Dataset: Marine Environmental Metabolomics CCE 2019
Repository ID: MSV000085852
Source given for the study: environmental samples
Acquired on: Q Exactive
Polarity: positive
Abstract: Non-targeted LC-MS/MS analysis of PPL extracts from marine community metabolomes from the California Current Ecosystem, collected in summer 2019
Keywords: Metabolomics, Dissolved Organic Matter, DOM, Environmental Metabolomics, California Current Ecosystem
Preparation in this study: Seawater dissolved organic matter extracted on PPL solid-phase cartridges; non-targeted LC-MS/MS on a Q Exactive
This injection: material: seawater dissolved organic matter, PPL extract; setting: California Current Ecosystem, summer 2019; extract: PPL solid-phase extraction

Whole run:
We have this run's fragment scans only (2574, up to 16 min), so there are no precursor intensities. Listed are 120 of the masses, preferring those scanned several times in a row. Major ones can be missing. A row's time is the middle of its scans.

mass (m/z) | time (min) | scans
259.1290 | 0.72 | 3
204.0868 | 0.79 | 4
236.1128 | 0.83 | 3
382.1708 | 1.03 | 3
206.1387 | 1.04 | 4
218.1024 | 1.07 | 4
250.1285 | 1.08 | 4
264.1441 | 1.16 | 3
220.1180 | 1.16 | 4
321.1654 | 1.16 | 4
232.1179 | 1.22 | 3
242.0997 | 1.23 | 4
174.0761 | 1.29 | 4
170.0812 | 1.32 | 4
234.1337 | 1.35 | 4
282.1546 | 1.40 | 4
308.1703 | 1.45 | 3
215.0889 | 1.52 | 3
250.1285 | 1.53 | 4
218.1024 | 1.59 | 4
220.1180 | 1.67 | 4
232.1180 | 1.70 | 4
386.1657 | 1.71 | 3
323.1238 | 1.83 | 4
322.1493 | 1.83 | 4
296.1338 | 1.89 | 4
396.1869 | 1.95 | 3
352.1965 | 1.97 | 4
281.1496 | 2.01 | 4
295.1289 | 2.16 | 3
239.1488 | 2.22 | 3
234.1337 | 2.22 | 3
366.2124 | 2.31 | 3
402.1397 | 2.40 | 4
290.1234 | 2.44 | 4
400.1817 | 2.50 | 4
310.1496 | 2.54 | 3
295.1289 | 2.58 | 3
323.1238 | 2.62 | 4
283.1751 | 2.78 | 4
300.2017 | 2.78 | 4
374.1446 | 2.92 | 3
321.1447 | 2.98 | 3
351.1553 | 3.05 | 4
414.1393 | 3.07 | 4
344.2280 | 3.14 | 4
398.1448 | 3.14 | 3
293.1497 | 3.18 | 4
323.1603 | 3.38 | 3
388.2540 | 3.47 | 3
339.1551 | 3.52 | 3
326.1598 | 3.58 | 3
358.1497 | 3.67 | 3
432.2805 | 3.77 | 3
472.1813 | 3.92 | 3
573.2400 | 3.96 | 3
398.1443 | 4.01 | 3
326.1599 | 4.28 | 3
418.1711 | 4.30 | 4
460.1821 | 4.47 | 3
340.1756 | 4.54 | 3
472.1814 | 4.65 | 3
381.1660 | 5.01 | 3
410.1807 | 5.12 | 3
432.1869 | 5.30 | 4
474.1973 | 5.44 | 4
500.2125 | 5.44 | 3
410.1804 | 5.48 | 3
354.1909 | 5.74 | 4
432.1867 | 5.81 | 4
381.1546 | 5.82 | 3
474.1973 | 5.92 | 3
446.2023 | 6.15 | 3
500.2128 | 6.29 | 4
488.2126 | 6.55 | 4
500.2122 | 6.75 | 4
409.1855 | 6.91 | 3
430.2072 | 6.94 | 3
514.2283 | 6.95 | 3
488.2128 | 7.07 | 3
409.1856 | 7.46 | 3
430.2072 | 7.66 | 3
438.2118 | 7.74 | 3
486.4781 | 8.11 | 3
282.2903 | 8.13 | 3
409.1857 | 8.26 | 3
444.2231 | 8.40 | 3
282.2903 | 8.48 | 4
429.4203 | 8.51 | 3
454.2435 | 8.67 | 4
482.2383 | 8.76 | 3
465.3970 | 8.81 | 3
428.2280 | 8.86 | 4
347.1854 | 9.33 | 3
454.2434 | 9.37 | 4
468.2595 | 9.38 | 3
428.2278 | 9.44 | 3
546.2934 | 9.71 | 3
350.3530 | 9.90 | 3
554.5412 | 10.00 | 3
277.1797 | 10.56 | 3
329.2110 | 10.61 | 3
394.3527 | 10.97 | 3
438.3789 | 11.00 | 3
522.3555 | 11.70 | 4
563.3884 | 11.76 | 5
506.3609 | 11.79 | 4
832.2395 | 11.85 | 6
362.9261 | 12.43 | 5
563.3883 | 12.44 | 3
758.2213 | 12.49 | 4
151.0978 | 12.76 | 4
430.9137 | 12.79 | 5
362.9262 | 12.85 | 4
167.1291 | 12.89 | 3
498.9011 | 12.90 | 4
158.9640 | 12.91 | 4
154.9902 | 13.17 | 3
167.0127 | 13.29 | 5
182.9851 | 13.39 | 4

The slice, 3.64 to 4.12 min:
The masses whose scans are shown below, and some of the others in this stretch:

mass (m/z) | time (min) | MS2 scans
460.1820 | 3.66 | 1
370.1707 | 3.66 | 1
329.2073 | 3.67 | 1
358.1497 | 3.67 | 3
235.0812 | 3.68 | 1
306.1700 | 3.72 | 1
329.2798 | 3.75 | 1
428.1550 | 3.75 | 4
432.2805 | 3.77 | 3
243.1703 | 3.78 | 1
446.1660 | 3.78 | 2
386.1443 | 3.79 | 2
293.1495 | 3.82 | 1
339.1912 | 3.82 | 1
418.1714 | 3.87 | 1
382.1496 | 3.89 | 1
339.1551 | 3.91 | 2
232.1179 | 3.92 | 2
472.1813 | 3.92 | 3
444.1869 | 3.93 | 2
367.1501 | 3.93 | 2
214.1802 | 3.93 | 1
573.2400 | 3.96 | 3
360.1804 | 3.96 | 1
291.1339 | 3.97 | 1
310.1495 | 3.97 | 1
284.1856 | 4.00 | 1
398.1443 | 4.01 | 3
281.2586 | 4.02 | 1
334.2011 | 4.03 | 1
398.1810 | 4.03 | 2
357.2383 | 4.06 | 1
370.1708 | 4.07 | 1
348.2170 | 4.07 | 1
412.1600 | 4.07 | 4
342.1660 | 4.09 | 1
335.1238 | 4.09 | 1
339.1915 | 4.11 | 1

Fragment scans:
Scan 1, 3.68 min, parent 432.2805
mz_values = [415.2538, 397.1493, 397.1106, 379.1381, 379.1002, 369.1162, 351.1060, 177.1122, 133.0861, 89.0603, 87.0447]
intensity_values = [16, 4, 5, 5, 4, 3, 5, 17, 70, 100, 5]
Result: Likely Nonaethylene glycol, OCCOCCOCCOCCOCCOCCOCCOCCOCCO (C18H38O10, [M+NH4]+). Estimated probability 0.85. Class: Organooxygen compounds.
Ranked candidates for C18H38O10 [M+NH4]+:
- Nonaethylene glycol, OCCOCCOCCOCCOCCOCCOCCOCCOCCO 85%
- other 15%
Peaks:
- m/z 87.0447 C4H7O2+
- m/z 89.0603 C4H9O2+ (piece *CCOCCO)
- m/z 133.0861 C6H13O3+ (piece *CCOCCOCCO)
- m/z 177.1122 C8H17O4+ (piece *CCOCCOCCOCCO)
- m/z 415.2538 C18H39O10+ (NH3 lost)

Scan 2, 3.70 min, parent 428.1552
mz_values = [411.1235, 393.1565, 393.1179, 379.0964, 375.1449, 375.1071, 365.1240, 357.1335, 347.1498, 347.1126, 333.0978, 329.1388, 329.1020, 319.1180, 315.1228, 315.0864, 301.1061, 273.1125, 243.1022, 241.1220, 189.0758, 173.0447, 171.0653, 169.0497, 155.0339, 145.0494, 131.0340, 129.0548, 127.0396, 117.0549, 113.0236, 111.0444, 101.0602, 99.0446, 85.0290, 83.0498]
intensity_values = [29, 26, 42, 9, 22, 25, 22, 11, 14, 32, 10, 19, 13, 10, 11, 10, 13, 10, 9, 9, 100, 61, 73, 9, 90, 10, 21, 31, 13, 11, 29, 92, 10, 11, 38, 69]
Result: Ion C19H26NO10+, likely [M+NH4]+ of C19H22O10; structure open. Estimated probability 0.90.
Peaks:
- m/z 83.0498 C5H7O+
- m/z 85.0290 C4H5O2+
- m/z 99.0446 C5H7O2+
- m/z 101.0602 C5H9O2+
- m/z 111.0444 C6H7O2+
- m/z 113.0236 C5H5O3+
- m/z 117.0549 C5H9O3+
- m/z 127.0396 C6H7O3+
- m/z 129.0548 C6H9O3+
- m/z 131.0340 C5H7O4+
- m/z 145.0494 C6H9O4+
- m/z 155.0339 C7H7O4+
- m/z 169.0497 C8H9O4+
- m/z 171.0653 C8H11O4+
- m/z 173.0447 C7H9O5+
- m/z 189.0758 C8H13O5+
- m/z 243.1022 C15H15O3+
- m/z 273.1125 C16H17O4+
- m/z 315.0864 C17H15O6+
- m/z 315.1228 C18H19O5+
- m/z 319.1180 C17H19O6+
- m/z 329.1020 C18H17O6+
- m/z 333.0978 C17H17O7+
- m/z 347.1126 C18H19O7+
- m/z 365.1240 C18H21O8+ (CH5NO2 lost)
- m/z 393.1179 C19H21O9+ (H2O + NH3 lost)

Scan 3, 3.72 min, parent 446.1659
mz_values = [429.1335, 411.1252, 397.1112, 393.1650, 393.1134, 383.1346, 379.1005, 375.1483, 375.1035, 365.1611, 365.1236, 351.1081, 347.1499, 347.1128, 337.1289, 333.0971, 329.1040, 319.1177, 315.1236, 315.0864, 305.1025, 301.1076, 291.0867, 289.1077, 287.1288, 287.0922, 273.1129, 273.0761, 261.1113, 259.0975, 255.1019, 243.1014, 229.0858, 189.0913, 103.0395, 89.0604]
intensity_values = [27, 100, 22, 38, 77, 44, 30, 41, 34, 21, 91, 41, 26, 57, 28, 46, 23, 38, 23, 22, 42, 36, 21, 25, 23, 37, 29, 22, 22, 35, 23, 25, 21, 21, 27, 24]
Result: Ion formula probably C19H28NO11+. Estimated probability 0.69.
Peaks:
- m/z 89.0604 C4H9O2+
- m/z 103.0395 C4H7O3+
- m/z 189.0913 C12H13O2+
- m/z 229.0858 C14H13O3+
- m/z 243.1014 C15H15O3+
- m/z 255.1019 C16H15O3+
- m/z 273.1129 C16H17O4+
- m/z 287.0922 C16H15O5+
- m/z 287.1288 C17H19O4+
- m/z 289.1077 C16H17O5+
- m/z 301.1076 C17H17O5+
- m/z 305.1025 C16H17O6+
- m/z 315.0864 C17H15O6+
- m/z 315.1236 C18H19O5+
- m/z 319.1177 C17H19O6+
- m/z 329.1040 C18H17O6+
- m/z 333.0971 C17H17O7+
- m/z 337.1289 C17H21O7+
- m/z 347.1128 C18H19O7+
- m/z 351.1081 C17H19O8+
- m/z 365.1236 C18H21O8+
- m/z 383.1346 C18H23O9+ (CH5NO2 lost)
- m/z 393.1650 C16H27NO10+•

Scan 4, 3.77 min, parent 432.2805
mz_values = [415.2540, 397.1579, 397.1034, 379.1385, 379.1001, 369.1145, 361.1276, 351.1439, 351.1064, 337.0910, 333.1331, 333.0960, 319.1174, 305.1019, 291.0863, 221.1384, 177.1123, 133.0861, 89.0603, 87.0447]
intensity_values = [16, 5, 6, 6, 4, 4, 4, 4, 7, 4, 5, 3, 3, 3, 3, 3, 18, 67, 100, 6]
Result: Likely Nonaethylene glycol, OCCOCCOCCOCCOCCOCCOCCOCCOCCO (C18H38O10, [M+NH4]+). Estimated probability 0.83. Class: Organooxygen compounds.
Ranked candidates for C18H38O10 [M+NH4]+:
- Nonaethylene glycol, OCCOCCOCCOCCOCCOCCOCCOCCOCCO 83%
- other 17%
Peaks:
- m/z 87.0447 C4H7O2+
- m/z 89.0603 C4H9O2+ (piece *CCOCCO)
- m/z 133.0861 C6H13O3+ (piece *CCOCCOCCO)
- m/z 177.1123 C8H17O4+ (piece *CCOCCOCCOCCO)
- m/z 415.2540 C18H39O10+ (NH3 lost)

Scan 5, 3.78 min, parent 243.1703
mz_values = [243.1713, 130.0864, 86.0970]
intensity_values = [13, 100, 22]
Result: Ion C12H23N2O3+, likely [M+H]+ of C12H22N2O3; structure open. Estimated probability 0.96. Class: Carboxylic acids and derivatives.
Peaks:
- m/z 86.0970 C5H12N+
- m/z 130.0864 C6H12NO2+
- m/z 243.1713 C12H23N2O3+ (precursor)

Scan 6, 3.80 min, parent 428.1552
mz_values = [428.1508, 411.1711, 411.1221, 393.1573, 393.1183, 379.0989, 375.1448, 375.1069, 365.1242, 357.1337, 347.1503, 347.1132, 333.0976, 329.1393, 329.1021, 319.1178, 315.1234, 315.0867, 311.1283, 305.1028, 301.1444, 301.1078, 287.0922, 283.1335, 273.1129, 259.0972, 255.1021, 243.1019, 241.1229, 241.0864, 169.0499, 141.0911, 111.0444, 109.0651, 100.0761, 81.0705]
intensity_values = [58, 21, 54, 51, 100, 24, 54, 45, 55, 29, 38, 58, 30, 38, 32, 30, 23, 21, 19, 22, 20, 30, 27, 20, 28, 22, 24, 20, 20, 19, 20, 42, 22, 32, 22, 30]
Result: Losses from the precursor: H2O + NH3 to 393.1183. Small ions: 141.0911 C8H13O2+, 111.0444 C6H7O2+, 109.0651 C7H9O+, 100.0761 C5H10NO+, 81.0705 C6H9+. Ranked ion formulas (unconfirmed): C19H26NO10+ 0.44. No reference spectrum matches.

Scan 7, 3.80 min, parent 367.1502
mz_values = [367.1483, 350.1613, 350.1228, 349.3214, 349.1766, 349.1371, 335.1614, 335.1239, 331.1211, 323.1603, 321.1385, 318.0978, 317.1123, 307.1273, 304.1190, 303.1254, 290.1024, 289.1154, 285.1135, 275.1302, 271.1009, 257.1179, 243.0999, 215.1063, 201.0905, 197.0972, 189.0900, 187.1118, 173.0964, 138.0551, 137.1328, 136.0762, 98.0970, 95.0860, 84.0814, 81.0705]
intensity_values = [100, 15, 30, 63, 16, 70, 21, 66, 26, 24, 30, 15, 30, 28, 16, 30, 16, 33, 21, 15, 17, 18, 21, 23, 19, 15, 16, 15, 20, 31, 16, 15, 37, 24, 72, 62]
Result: Ion C17H23N2O7+, likely [M+H]+ of C17H22N2O7; structure open. A better scan would help confirm this. Estimated probability 0.74.
Peaks:
- m/z 81.0705 C6H9+
- m/z 84.0814 C5H10N+
- m/z 95.0860 C7H11+
- m/z 98.0970 C6H12N+
- m/z 136.0762 C8H10NO+
- m/z 137.1328 C10H17+
- m/z 138.0551 C7H8NO2+
- m/z 173.0964 C12H13O+
- m/z 187.1118 C13H15O+
- m/z 197.0972 C14H13O+
- m/z 215.1063 C14H15O2+
- m/z 257.1179 C16H17O3+
- m/z 290.1024 C15H16NO5+ (C2H7NO2 lost)
- m/z 304.1190 C16H18NO5+ (CH5NO2 lost)
- m/z 318.0978 C16H16NO6+
- m/z 323.1603 C16H23N2O5+ (CO2 lost)
- m/z 335.1239 C16H19N2O6+ (CH4O lost)
- m/z 367.1483 C17H23N2O7+ (precursor)

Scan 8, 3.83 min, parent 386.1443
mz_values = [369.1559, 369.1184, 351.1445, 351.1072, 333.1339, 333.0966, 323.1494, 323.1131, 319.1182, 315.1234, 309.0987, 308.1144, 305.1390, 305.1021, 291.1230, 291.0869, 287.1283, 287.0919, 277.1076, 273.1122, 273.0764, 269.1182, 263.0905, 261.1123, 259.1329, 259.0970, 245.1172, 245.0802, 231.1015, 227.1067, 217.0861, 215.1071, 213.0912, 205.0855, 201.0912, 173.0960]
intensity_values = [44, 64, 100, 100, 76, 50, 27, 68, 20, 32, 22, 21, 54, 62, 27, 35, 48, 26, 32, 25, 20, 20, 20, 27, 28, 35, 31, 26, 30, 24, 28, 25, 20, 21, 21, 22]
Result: Composition C17H24NO9+; not identified further. Estimated probability 1.00.
Peaks:
- m/z 173.0960 C12H13O+
- m/z 201.0912 C13H13O2+
- m/z 213.0912 C14H13O2+
- m/z 215.1071 C14H15O2+
- m/z 217.0861 C13H13O3+
- m/z 227.1067 C15H15O2+
- m/z 231.1015 C14H15O3+
- m/z 245.1172 C15H17O3+
- m/z 259.0970 C15H15O4+
- m/z 259.1329 C16H19O3+
- m/z 261.1123 C15H17O4+
- m/z 273.0764 C15H13O5+
- m/z 273.1122 C16H17O4+
- m/z 277.1076 C15H17O5+
- m/z 287.0919 C16H15O5+
- m/z 291.0869 C15H15O6+
- m/z 291.1230 C16H19O5+ (CH5NO4 lost)
- m/z 305.1021 C16H17O6+
- m/z 308.1144 C15H18NO6+ (C2H6O3 lost)
- m/z 309.0987 C15H17O7+ (C2H7NO2 lost)
- m/z 323.1131 C16H19O7+ (CH5NO2 lost)
- m/z 369.1184 C17H21O9+ (NH3 lost)

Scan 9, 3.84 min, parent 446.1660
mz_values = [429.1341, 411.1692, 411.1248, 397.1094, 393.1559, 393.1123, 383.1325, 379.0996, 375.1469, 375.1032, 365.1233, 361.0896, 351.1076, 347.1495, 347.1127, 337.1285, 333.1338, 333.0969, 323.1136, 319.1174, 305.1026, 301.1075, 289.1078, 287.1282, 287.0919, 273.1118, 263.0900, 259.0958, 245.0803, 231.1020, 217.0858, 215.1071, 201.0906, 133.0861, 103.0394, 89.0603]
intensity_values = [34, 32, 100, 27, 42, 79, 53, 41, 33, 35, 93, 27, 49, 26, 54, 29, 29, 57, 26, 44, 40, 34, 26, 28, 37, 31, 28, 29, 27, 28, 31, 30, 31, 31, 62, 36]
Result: Ion formula probably C19H28NO11+. Estimated probability 0.69.
Peaks:
- m/z 89.0603 C4H9O2+
- m/z 103.0394 C4H7O3+
- m/z 133.0861 C6H13O3+
- m/z 201.0906 C13H13O2+
- m/z 215.1071 C14H15O2+
- m/z 217.0858 C13H13O3+
- m/z 231.1020 C14H15O3+
- m/z 287.0919 C16H15O5+
- m/z 287.1282 C17H19O4+
- m/z 289.1078 C16H17O5+
- m/z 301.1075 C17H17O5+
- m/z 305.1026 C16H17O6+
- m/z 319.1174 C17H19O6+
- m/z 323.1136 C16H19O7+
- m/z 333.0969 C17H17O7+
- m/z 333.1338 C18H21O6+
- m/z 337.1285 C17H21O7+
- m/z 347.1127 C18H19O7+
- m/z 351.1076 C17H19O8+
- m/z 365.1233 C18H21O8+

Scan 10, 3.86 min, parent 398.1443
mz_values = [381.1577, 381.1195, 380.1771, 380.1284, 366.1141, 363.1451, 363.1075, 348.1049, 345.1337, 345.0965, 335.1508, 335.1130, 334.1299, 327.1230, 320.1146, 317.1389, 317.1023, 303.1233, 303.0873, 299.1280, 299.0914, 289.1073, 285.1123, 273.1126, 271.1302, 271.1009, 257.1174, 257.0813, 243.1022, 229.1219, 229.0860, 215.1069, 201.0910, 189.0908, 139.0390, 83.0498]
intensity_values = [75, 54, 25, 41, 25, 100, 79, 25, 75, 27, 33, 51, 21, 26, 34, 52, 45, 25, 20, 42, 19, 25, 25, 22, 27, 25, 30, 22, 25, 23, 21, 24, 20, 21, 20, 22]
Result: Composition C18H24NO9+; not identified further. Estimated probability 0.95.
Peaks:
- m/z 83.0498 C5H7O+
- m/z 139.0390 C7H7O3+
- m/z 189.0908 C12H13O2+
- m/z 201.0910 C13H13O2+
- m/z 215.1069 C14H15O2+
- m/z 229.0860 C14H13O3+
- m/z 243.1022 C15H15O3+
- m/z 257.0813 C15H13O4+
- m/z 257.1174 C16H17O3+
- m/z 273.1126 C16H17O4+
- m/z 285.1123 C17H17O4+
- m/z 289.1073 C16H17O5+
- m/z 299.0914 C17H15O5+
- m/z 303.0873 C16H15O6+
- m/z 303.1233 C17H19O5+ (CH5NO4 lost)
- m/z 317.1023 C17H17O6+
- m/z 320.1146 C16H18NO6+ (C2H6O3 lost)
- m/z 334.1299 C17H20NO6+ (CH2O2 + H2O lost)
- m/z 335.1130 C17H19O7+ (CH5NO2 lost)
- m/z 363.1075 C18H19O8+ (H2O + NH3 lost)
- m/z 381.1195 C18H21O9+ (NH3 lost)

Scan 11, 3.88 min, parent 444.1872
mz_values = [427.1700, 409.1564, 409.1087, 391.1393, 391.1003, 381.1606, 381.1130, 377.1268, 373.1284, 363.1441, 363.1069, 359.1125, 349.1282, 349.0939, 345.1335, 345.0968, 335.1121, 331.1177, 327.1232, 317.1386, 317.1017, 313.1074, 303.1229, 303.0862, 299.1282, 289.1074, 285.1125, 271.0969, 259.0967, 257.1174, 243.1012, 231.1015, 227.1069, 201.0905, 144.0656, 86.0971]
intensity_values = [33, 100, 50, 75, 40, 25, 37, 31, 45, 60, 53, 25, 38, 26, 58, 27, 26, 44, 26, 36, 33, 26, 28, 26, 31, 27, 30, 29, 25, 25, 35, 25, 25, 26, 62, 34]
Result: Composition C20H30NO10+; not identified further. Estimated probability 1.00.
Peaks:
- m/z 227.1069 C15H15O2+
- m/z 231.1015 C14H15O3+
- m/z 285.1125 C17H17O4+
- m/z 299.1282 C18H19O4+
- m/z 303.1229 C17H19O5+
- m/z 313.1074 C18H17O5+
- m/z 317.1386 C18H21O5+
- m/z 327.1232 C19H19O5+
- m/z 331.1177 C18H19O6+
- m/z 345.0968 C18H17O7+
- m/z 345.1335 C19H21O6+
- m/z 349.0939 C17H17O8+
- m/z 349.1282 C18H21O7+
- m/z 359.1125 C19H19O7+
- m/z 363.1441 C19H23O7+
- m/z 373.1284 C20H21O7+
- m/z 391.1393 C20H23O8+ (2 H2O + NH3 lost)

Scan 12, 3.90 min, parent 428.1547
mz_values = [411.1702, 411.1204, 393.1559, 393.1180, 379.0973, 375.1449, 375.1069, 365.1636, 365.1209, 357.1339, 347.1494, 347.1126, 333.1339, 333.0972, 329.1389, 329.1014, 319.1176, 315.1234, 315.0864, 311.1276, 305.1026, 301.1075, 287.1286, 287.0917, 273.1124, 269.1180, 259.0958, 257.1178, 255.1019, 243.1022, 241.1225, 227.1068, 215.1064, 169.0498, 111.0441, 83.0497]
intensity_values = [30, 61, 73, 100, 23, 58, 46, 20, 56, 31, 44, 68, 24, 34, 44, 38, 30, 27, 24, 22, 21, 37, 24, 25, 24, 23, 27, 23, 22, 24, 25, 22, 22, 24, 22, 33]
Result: Ion C19H26NO10+, likely [M+NH4]+ of C19H22O10; structure open. Estimated probability 0.89.
Peaks:
- m/z 83.0497 C5H7O+
- m/z 111.0441 C6H7O2+
- m/z 169.0498 C8H9O4+
- m/z 215.1064 C14H15O2+
- m/z 227.1068 C15H15O2+
- m/z 241.1225 C16H17O2+
- m/z 243.1022 C15H15O3+
- m/z 255.1019 C16H15O3+
- m/z 257.1178 C16H17O3+
- m/z 269.1180 C17H17O3+
- m/z 273.1124 C16H17O4+
- m/z 287.0917 C16H15O5+
- m/z 287.1286 C17H19O4+
- m/z 301.1075 C17H17O5+
- m/z 305.1026 C16H17O6+
- m/z 315.0864 C17H15O6+
- m/z 315.1234 C18H19O5+
- m/z 319.1176 C17H19O6+
- m/z 333.0972 C17H17O7+
- m/z 333.1339 C18H21O6+ (CH5NO4 lost)
- m/z 347.1126 C18H19O7+
- m/z 393.1180 C19H21O9+ (H2O + NH3 lost)

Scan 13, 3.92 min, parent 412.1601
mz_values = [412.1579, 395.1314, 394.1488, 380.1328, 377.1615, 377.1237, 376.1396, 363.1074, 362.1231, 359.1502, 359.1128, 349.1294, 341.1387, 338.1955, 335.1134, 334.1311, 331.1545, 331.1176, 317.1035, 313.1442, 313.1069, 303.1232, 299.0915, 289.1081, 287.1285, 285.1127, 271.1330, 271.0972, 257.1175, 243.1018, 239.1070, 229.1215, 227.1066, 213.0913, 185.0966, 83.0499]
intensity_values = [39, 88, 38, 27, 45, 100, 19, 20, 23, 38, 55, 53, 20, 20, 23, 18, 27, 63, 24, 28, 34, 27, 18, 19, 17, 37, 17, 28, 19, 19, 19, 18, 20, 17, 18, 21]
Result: Ion C19H26NO9+, likely [M+NH4]+ of C19H22O9; structure open. Estimated probability 0.89.
Peaks:
- m/z 83.0499 C5H7O+
- m/z 185.0966 C13H13O+
- m/z 213.0913 C14H13O2+
- m/z 227.1066 C15H15O2+
- m/z 239.1070 C16H15O2+
- m/z 243.1018 C15H15O3+
- m/z 257.1175 C16H17O3+
- m/z 271.0972 C16H15O4+
- m/z 271.1330 C17H19O3+
- m/z 285.1127 C17H17O4+
- m/z 287.1285 C17H19O4+
- m/z 289.1081 C16H17O5+
- m/z 299.0915 C17H15O5+
- m/z 303.1232 C17H19O5+
- m/z 313.1069 C18H17O5+
- m/z 317.1035 C17H17O6+
- m/z 331.1176 C18H19O6+
- m/z 335.1134 C17H19O7+ (C2H7NO2 lost)
- m/z 349.1294 C18H21O7+ (CH5NO2 lost)
- m/z 359.1128 C19H19O7+ (2 H2O + NH3 lost)
- m/z 363.1074 C18H19O8+
- m/z 376.1396 C19H22NO7+ (2 H2O lost)
- m/z 377.1237 C19H21O8+ (H2O + NH3 lost)
- m/z 412.1579 C19H26NO9+ (precursor)

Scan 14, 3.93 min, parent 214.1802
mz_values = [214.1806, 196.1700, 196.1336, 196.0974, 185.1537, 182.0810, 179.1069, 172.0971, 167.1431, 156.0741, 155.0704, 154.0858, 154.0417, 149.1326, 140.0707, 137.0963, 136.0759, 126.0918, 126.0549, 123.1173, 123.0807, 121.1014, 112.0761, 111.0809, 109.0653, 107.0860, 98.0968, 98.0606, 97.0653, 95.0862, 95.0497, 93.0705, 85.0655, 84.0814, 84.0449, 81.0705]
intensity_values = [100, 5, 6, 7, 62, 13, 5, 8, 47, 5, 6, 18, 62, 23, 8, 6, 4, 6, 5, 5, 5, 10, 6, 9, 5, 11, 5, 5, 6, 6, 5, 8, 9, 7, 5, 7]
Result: Composition C12H24NO2+; not identified further. Estimated probability 0.98.
Peaks:
- m/z 81.0705 C6H9+
- m/z 84.0449 C4H6NO+
- m/z 84.0814 C5H10N+
- m/z 85.0655 C5H9O+
- m/z 93.0705 C7H9+
- m/z 95.0497 C6H7O+
- m/z 95.0862 C7H11+
- m/z 97.0653 C6H9O+
- m/z 98.0606 C5H8NO+
- m/z 98.0968 C6H12N+
- m/z 107.0860 C8H11+
- m/z 109.0653 C7H9O+
- m/z 111.0809 C7H11O+
- m/z 112.0761 C6H10NO+
- m/z 121.1014 C9H13+
- m/z 123.1173 C9H15+ (C3H9NO2 lost)
- m/z 126.0918 C7H12NO+ (C5H12O lost)
- m/z 137.0963 C9H13O+
- m/z 149.1326 C11H17+
- m/z 167.1431 C11H19O+ (CH5NO lost)
- m/z 185.1537 C11H21O2+ (CH3N lost)
- m/z 196.1700 C12H22NO+ (H2O lost)
- m/z 214.1806 C12H24NO2+ (precursor)

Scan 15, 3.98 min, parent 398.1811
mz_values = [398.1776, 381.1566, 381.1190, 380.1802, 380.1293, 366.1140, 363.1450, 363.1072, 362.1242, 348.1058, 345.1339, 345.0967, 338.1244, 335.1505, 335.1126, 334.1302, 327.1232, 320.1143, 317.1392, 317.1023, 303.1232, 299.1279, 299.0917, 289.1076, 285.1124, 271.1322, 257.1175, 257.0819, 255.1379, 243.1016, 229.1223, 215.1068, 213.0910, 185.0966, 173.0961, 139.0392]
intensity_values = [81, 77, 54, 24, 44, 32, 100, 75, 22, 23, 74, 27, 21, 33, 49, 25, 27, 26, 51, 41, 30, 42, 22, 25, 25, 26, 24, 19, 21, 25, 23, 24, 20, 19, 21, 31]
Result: Losses from the precursor: NH3 to 381.1566, H2O + NH3 to 363.1450. Small ions: 139.0392 C7H7O3+. No formula scored well. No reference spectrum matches.

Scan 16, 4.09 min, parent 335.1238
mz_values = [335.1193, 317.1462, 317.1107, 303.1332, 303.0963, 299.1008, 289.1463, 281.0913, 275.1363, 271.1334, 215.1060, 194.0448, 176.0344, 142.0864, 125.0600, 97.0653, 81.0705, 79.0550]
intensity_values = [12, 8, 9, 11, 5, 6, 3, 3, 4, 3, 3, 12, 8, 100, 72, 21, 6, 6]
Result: Ion formula probably C16H19N2O6+. Estimated probability 0.80.
Peaks:
- m/z 79.0550 C6H7+
- m/z 81.0705 C6H9+
- m/z 97.0653 C6H9O+
- m/z 125.0600 C7H9O2+
- m/z 142.0864 C7H12NO2+
- m/z 176.0344 C9H6NO3+
- m/z 194.0448 C9H8NO4+

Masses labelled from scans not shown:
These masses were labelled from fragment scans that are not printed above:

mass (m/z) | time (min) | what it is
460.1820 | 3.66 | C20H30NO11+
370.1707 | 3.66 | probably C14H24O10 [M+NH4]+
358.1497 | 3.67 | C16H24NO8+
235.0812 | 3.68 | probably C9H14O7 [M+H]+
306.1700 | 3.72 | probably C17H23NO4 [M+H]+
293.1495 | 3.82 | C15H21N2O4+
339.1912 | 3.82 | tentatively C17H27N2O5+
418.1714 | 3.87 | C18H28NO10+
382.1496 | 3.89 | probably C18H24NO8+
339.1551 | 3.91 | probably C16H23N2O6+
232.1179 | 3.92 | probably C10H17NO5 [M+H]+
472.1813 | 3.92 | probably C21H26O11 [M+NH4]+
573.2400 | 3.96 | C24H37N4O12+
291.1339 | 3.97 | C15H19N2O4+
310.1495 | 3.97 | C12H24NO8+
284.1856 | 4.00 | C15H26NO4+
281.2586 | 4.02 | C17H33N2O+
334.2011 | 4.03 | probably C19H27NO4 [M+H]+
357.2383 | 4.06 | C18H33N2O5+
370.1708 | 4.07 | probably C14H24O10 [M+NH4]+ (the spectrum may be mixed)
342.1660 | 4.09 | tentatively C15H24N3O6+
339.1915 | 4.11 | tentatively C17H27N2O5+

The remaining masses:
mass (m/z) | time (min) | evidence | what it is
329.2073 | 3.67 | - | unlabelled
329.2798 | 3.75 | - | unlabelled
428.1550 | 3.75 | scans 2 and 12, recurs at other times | probably C19H22O10 [M+NH4]+ (perhaps background, or a peak's tail)
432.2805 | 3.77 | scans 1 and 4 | likely Nonaethylene glycol, C18H38O10 [M+NH4]+, usually a lab contaminant
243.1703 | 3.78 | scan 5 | probably C12H22N2O3 [M+H]+
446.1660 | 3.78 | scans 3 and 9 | tentatively C19H28NO11+
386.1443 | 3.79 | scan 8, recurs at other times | C17H24NO9+ (perhaps background, or a peak's tail)
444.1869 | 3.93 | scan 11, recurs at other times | C20H30NO10+ (perhaps background, or a peak's tail)
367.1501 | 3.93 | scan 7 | probably C17H22N2O7 [M+H]+
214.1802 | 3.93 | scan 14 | C12H24NO2+
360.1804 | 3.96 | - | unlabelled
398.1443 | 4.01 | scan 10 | C18H24NO9+
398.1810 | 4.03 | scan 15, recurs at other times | unlabelled (perhaps background, or a peak's tail)
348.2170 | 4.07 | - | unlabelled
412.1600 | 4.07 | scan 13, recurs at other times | probably C19H22O9 [M+NH4]+ (perhaps background, or a peak's tail)
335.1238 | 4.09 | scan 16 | tentatively C16H19N2O6+